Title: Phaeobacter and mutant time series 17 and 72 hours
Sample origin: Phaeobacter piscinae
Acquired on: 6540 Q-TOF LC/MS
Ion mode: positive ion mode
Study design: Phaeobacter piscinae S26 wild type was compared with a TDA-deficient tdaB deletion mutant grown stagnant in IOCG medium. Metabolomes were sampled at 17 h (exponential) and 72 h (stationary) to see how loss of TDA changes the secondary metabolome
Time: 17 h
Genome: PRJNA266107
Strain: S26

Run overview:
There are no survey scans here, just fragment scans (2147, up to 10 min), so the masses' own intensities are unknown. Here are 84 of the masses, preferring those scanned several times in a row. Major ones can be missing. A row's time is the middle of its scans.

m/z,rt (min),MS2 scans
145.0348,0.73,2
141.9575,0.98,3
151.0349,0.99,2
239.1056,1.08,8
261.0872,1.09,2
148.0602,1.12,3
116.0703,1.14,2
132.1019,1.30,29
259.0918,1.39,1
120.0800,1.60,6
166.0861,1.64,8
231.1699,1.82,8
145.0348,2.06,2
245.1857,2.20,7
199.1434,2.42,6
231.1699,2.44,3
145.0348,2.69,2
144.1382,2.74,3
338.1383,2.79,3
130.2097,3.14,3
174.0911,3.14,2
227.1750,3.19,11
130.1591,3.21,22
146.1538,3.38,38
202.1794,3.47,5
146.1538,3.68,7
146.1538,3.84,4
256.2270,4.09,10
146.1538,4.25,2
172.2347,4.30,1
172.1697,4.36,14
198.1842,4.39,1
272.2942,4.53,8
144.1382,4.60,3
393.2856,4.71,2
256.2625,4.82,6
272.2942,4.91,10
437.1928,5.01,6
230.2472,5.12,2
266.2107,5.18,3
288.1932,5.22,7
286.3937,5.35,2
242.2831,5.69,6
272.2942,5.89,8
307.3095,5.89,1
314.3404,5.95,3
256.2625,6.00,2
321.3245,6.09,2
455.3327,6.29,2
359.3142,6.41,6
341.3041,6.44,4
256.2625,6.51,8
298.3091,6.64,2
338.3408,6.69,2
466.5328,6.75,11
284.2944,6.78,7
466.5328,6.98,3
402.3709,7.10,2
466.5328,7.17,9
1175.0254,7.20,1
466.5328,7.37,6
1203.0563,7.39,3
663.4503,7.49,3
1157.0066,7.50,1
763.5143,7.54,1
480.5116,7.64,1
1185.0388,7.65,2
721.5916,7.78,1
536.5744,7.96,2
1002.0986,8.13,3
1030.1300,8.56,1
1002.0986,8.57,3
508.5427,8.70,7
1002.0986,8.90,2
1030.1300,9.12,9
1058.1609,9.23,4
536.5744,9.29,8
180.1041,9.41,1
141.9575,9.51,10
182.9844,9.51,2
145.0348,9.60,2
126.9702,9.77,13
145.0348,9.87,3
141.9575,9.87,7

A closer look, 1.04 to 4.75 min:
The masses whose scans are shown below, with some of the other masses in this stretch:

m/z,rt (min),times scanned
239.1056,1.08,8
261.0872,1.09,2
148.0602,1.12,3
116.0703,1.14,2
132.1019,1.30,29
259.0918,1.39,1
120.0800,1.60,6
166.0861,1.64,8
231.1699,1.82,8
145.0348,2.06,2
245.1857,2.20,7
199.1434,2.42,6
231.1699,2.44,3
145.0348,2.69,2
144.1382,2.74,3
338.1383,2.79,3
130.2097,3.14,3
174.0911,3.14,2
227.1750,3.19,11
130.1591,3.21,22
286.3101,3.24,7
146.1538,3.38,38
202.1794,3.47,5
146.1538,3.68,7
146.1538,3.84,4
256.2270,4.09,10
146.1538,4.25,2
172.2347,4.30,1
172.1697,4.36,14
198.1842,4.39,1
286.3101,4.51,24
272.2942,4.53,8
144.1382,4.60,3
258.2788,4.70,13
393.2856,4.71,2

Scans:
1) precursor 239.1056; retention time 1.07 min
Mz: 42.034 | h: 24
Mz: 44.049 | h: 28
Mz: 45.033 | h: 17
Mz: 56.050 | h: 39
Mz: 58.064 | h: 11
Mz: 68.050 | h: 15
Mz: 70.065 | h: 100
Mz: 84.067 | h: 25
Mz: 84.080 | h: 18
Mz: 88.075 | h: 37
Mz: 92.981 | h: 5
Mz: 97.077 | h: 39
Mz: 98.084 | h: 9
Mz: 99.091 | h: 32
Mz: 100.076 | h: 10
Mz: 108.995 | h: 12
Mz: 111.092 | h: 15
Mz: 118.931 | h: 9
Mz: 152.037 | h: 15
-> Neutral formula C8H18N2O4S ([M+H]+); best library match 4-(2-Hydroxyethyl)-1-piperazineethanesulfonic acid, SMILES C(CO)[NH+]1CCN(CCS(=O)(=O)[O-])CC1. Compound class: Organoheterocyclic compounds > Diazinanes.
Assigned peaks: 152.037 C4H10NO3S+ (C4H9NO lost); 111.092 C6H11N2+; 108.995 C2H5O3S+; 100.076 C5H10NO+; 99.091 C5H11N2+; 97.077 C5H9N2+; 88.075 C4H10NO+; 84.080 C5H10N+; 70.065 C4H8N+; 68.050 C4H6N+; 58.064 C3H8N+; 56.050 C3H6N+; 45.033 C2H5O+; 44.049 C2H6N+; 42.034 C2H4N+

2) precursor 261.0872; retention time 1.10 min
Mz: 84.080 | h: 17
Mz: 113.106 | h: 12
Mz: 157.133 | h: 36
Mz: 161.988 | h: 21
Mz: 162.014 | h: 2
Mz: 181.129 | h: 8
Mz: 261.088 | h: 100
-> Appears at about the same time as scan 1, and the two masses fit one molecule, C8H18N2O4S, as [M+H]+ there and [M+Na]+ here. Tentatively 4-(2-Hydroxyethyl)-1-piperazineethanesulfonic acid, O=S(=O)(O)CCN1CCN(CCO)CC1 (C8H18N2O4S, [M+Na]+). (p = 0.62). Likely class: Diazinanes.
Assigned peaks: 261.088 C8H18N2NaO4S+ (precursor); 157.133 C8H17N2O+; 84.080 C5H10N+
Possible structures for C8H18N2O4S [M+Na]+ (probability): 4-(2-Hydroxyethyl)-1-piperazineethanesulfonic acid, O=S(=O)(O)CCN1CCN(CCO)CC1 (0.62); not listed (0.38)

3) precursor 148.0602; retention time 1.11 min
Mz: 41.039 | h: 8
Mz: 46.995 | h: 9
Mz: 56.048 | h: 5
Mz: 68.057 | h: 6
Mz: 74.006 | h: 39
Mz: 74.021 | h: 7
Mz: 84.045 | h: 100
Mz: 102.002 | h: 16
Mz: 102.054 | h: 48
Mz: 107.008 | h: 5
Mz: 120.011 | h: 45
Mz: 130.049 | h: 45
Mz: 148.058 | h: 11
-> [M+H]+ of C5H9NO4, probably glutamic acid, NC(CCC(=O)O)C(=O)O. (p = 0.80). Likely class: Carboxylic acids and derivatives.
Assigned peaks: 130.049 C5H8NO3+ (H2O lost); 102.054 C4H8NO2+ (CH2O2 lost); 84.045 C4H6NO+ (CH2O2 + H2O lost); 41.039 C3H5+
Possible structures for C5H9NO4 [M+H]+ (probability): glutamic acid, NC(CCC(=O)O)C(=O)O (0.80); 2-hydroxyglutaramic acid, NC(=O)CCC(O)C(=O)O (0.04); not listed (0.16)

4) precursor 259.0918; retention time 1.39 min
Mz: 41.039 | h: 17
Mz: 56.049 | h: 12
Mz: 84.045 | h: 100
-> Best ion formula, uncertain: C10H15N2O6+. (p = 0.67). Likely class: Carboxylic acids and derivatives.
Assigned peaks: 84.045 C4H6NO+; 56.049 C3H6N+; 41.039 C3H5+

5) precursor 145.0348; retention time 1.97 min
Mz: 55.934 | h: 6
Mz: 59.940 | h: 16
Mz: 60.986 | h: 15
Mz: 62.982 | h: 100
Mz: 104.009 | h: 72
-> Likely inorganic or metal-containing ion. A better scan would help confirm this. (p = 0.60)

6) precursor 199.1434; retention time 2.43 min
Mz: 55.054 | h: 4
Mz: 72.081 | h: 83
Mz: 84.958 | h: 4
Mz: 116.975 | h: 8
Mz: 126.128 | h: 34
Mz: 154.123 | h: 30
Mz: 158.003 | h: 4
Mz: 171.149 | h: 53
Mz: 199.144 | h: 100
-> [M+H]+ of C10H18N2O2; a weak lead is 3,6-Diisopropylpiperazine-2,5-dione, CC(C)C1NC(=O)C(C(C)C)NC1=O or something close to it. (p = 0.51). Likely class: Carboxylic acids and derivatives.
Assigned peaks: 199.144 C10H19N2O2+ (precursor); 171.149 C9H19N2O+ (CO lost); 154.123 C9H16NO+ (CH3NO lost); 126.128 C8H16N+ (C2H3NO2 lost); 72.081 C4H10N+; 55.054 C4H7+

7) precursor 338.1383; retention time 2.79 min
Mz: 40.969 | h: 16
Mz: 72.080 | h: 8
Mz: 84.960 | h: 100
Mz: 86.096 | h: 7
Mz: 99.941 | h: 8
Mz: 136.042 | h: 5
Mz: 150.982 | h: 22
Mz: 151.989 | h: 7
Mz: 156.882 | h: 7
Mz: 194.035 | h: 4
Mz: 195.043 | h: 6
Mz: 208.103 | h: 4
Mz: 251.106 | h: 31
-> Low-mass fragments fit 86.096 C5H12N+, 72.080 C4H10N+.

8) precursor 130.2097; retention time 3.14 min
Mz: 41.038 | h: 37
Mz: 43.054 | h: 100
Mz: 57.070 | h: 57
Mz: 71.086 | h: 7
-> Unknown.

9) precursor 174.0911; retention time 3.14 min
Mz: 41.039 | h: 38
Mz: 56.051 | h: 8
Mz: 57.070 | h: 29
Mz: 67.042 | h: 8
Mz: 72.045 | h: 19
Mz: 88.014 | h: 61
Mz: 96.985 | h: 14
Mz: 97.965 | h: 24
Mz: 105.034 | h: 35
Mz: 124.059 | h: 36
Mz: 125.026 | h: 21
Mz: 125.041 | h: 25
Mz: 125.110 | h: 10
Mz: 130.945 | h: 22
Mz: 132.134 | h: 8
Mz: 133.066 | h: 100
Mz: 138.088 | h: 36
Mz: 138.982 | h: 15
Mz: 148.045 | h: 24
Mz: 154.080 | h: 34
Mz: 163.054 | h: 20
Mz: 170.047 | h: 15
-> Best ion formula, uncertain: C11H12NO+. Much of the strong signal is not assigned to this ion.

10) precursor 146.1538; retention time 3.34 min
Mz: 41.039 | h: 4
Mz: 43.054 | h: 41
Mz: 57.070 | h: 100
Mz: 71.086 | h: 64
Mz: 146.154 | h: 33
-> Ion formula C8H20NO+; adduct and structure open. (p = 1.00). Likely class: Organonitrogen compounds.
Assigned peaks: 146.154 C8H20NO+ (precursor); 71.086 C5H11+ (C3H9NO lost); 57.070 C4H9+ (C4H11NO lost); 43.054 C3H7+; 41.039 C3H5+

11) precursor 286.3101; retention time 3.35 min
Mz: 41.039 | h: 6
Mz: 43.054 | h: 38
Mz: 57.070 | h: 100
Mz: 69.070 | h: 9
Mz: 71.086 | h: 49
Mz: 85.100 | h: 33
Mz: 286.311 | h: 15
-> Ion formula C18H40NO+; adduct and structure open. (p = 0.99).
Assigned peaks: 286.311 C18H40NO+ (precursor); 85.100 C6H13+; 71.086 C5H11+; 69.070 C5H9+; 57.070 C4H9+; 43.054 C3H7+; 41.039 C3H5+

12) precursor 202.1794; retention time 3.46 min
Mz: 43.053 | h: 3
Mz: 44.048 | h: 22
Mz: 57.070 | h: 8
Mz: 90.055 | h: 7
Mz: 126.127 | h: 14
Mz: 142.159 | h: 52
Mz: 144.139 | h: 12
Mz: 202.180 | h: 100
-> Likely formula C11H23NO2 ([M+H]+, ion C11H24NO2+). (p = 0.92). Likely class: Carboxylic acids and derivatives.
Assigned peaks: 202.180 C11H24NO2+ (precursor); 144.139 C8H18NO+ (C3H6O lost); 142.159 C9H20N+ (C2H4O2 lost); 126.127 C8H16N+ (C3H8O2 lost); 90.055 C3H8NO2+; 57.070 C4H9+; 44.048 C2H6N+; 43.053 C3H7+
Possible structures for C11H23NO2 [M+H]+ (probability): CCCCCC(CC)NC(C)C(=O)O (0.16); 3-(octylamino)propanoic acid, CCCCCCCCNCCC(=O)O (0.10); not listed (0.74)

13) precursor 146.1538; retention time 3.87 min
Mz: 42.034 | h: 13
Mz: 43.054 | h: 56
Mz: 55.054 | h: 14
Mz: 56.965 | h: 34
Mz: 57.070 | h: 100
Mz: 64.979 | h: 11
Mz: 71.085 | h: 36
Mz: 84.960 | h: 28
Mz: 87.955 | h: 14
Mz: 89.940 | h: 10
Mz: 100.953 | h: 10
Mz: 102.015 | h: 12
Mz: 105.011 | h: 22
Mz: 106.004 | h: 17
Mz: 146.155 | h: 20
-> Likely formula C8H19NO ([M+H]+, ion C8H20NO+). (p = 0.96).
Assigned peaks: 146.155 C8H20NO+ (precursor); 71.085 C5H11+ (C3H9NO lost); 57.070 C4H9+ (C4H11NO lost); 55.054 C4H7+; 43.054 C3H7+; 42.034 C2H4N+
Possible structures for C8H19NO [M+H]+ (probability): N-(2-ethylhexyl)hydroxylamine, CCCCC(CC)CNO (0.13); N-octylhydroxylamine, CCCCCCCCNO (0.08); not listed (0.79)

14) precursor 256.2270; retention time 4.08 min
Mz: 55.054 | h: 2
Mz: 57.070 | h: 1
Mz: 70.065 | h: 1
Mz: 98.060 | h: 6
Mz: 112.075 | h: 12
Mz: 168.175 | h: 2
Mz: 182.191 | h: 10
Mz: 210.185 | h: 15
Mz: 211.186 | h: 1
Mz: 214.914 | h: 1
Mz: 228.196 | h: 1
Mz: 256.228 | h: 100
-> Likely formula C15H29NO2 ([M+H]+, ion C15H30NO2+). (p = 0.99).
Assigned peaks: 256.228 C15H30NO2+ (precursor); 228.196 C13H26NO2+ (C2H4 lost); 210.185 C13H24NO+ (C2H6O lost); 182.191 C12H24N+ (C3H6O2 lost); 168.175 C11H22N+ (C4H8O2 lost); 112.075 C6H10NO+; 98.060 C5H8NO+; 70.065 C4H8N+; 57.070 C4H9+; 55.054 C4H7+
Possible structures for C15H29NO2 [M+H]+ (probability): CCCCCCCCNC(=CC(=O)OCC)CC (in silico) (0.07); CCCCCCCCNC(C)=C(C)C(=O)OCC (in silico) (0.03); not listed (0.90)

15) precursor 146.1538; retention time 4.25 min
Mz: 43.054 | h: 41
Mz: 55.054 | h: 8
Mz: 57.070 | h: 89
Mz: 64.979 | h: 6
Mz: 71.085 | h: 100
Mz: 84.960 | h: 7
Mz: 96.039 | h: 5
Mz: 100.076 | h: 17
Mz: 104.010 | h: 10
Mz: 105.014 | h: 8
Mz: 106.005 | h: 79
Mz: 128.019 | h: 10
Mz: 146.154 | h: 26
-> Best ion formula, uncertain: C8H20NO+. A better scan would help confirm this. (p = 0.86).
Assigned peaks: 146.154 C8H20NO+ (precursor); 71.085 C5H11+ (C3H9NO lost); 57.070 C4H9+ (C4H11NO lost); 55.054 C4H7+; 43.054 C3H7+

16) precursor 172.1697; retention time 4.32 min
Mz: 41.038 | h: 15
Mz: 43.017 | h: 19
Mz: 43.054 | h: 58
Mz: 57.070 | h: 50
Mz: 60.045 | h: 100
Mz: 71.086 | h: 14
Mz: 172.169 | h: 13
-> Likely formula C10H21NO ([M+H]+, ion C10H22NO+). (p = 0.99).
Assigned peaks: 172.169 C10H22NO+ (precursor); 71.086 C5H11+; 60.045 C2H6NO+; 57.070 C4H9+; 43.054 C3H7+; 43.017 C2H3O+; 41.038 C3H5+
Possible structures for C10H21NO [M+H]+ (probability): N-octylacetamide, CCCCCCCCNC(C)=O (0.33); N-(6-methylheptyl)acetamide, CC(=O)NCCCCCC(C)C (0.04); not listed (0.63)

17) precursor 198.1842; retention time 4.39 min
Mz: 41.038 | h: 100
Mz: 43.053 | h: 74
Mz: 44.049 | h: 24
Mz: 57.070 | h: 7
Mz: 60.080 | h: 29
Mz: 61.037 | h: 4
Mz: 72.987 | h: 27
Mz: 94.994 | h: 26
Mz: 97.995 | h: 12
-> Likely formula C12H23NO ([M+H]+, ion C12H24NO+). (p = 0.82).
Assigned peaks: 57.070 C4H9+; 44.049 C2H6N+; 43.053 C3H7+; 41.038 C3H5+

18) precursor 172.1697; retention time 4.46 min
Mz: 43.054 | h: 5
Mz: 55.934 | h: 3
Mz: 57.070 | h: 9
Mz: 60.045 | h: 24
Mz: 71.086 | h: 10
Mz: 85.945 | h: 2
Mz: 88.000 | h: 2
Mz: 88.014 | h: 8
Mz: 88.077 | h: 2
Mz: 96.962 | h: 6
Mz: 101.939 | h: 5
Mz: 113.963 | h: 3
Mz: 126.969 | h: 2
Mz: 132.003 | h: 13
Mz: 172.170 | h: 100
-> Tentatively N-octylacetamide, CCCCCCCCNC(C)=O (C10H21NO, [M+H]+). (p = 0.53).
Assigned peaks: 172.170 C10H22NO+ (precursor); 71.086 C5H11+; 60.045 C2H6NO+; 57.070 C4H9+; 43.054 C3H7+
Possible structures for C10H21NO [M+H]+ (probability): N-octylacetamide, CCCCCCCCNC(C)=O (0.53); N-(6-methylheptyl)acetamide, CC(=O)NCCCCCC(C)C (0.03); not listed (0.44)

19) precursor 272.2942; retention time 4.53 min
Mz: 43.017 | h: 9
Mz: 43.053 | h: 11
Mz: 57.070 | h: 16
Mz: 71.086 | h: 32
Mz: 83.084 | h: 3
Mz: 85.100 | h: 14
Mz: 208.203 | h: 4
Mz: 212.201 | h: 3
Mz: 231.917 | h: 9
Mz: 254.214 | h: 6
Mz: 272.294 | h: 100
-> Ion formula C17H38NO+; adduct and structure open. (p = 1.00).
Assigned peaks: 272.294 C17H38NO+ (precursor); 85.100 C6H13+; 83.084 C6H11+; 71.086 C5H11+; 57.070 C4H9+; 43.053 C3H7+; 43.017 C2H3O+

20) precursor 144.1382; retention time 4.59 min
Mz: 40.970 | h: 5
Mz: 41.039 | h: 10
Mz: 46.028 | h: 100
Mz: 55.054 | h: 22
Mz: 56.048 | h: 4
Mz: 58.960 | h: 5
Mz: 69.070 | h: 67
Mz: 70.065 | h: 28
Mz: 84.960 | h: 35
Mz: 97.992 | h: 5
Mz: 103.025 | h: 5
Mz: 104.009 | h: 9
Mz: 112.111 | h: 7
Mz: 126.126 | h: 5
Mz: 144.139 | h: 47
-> Likely formula C8H17NO ([M+H]+, ion C8H18NO+). (p = 0.94).
Assigned peaks: 144.139 C8H18NO+ (precursor); 112.111 C7H14N+ (CH4O lost); 70.065 C4H8N+ (C4H10O lost); 69.070 C5H9+ (C3H9NO lost); 56.048 C3H6N+ (C5H12O lost); 55.054 C4H7+ (C4H11NO lost); 46.028 CH4NO+ (C7H14 lost); 41.039 C3H5+

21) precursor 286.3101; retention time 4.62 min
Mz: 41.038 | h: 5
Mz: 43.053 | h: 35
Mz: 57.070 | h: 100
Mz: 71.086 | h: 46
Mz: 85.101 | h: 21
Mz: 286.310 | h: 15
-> Ion formula C18H40NO+; adduct and structure open. (p = 1.00).
Assigned peaks: 286.310 C18H40NO+ (precursor); 85.101 C6H13+; 71.086 C5H11+; 57.070 C4H9+; 43.053 C3H7+; 41.038 C3H5+

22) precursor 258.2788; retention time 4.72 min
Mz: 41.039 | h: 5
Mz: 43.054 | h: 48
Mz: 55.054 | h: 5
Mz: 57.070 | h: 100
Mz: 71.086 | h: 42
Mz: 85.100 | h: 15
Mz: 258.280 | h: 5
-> Ion formula C16H36NO+; adduct and structure open. (p = 0.99).
Assigned peaks: 258.280 C16H36NO+ (precursor); 85.100 C6H13+; 71.086 C5H11+; 57.070 C4H9+; 55.054 C4H7+; 43.054 C3H7+; 41.039 C3H5+

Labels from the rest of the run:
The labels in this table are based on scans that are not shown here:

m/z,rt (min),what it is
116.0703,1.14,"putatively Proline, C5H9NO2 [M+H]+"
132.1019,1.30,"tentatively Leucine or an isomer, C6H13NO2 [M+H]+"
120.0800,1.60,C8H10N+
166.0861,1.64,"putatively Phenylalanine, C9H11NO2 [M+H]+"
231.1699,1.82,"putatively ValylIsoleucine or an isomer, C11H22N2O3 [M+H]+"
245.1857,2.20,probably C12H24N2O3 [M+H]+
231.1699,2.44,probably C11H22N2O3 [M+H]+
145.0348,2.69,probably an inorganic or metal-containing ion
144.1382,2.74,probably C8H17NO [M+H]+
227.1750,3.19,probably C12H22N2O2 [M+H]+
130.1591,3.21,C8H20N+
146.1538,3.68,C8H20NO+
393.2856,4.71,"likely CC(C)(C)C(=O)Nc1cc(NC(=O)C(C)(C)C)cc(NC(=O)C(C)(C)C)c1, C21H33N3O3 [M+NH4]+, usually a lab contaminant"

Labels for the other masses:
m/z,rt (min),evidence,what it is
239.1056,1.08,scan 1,"putatively 4-(2-Hydroxyethyl)-1-piperazineethanesulfonic acid, C8H18N2O4S [M+H]+, usually a lab contaminant"
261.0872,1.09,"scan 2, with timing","probably [M+Na]+ of the molecule that gives 239.1056 (C8H18N2O4S), usually a lab contaminant"
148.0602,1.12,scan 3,"likely glutamic acid, C5H9NO4 [M+H]+"
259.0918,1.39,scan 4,tentatively C10H15N2O6+
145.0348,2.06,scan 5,probably an inorganic or metal-containing ion
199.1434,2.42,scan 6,"tentatively 3,6-Diisopropylpiperazine-2,5-dione or an isomer, C10H18N2O2 [M+H]+"
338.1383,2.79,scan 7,no label
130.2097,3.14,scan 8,no label
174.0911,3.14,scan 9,tentatively C11H12NO+ (the spectrum may be mixed)
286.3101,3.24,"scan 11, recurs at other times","C18H40NO+ (perhaps background, or a peak's tail)"
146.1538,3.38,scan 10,C8H20NO+
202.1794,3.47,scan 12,probably C11H23NO2 [M+H]+
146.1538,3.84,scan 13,probably C8H19NO [M+H]+
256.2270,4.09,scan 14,probably C15H29NO2 [M+H]+
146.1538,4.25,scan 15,tentatively C8H20NO+
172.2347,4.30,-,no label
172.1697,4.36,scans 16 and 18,"tentatively N-octylacetamide, C10H21NO [M+H]+"
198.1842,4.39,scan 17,probably C12H23NO [M+H]+
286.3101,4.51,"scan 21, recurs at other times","C18H40NO+ (perhaps background, or a peak's tail)"
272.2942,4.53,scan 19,C17H38NO+
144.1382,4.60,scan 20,probably C8H17NO [M+H]+
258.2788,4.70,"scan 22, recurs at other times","C16H36NO+ (perhaps background, or a peak's tail)"

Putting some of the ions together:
- At 1.08 min, 2 masses probably come from one molecule, putatively 4-(2-Hydroxyethyl)-1-piperazineethanesulfonic acid (C8H18N2O4S), usually a lab contaminant: 239.1056 [M+H]+ and 261.0872 [M+Na]+.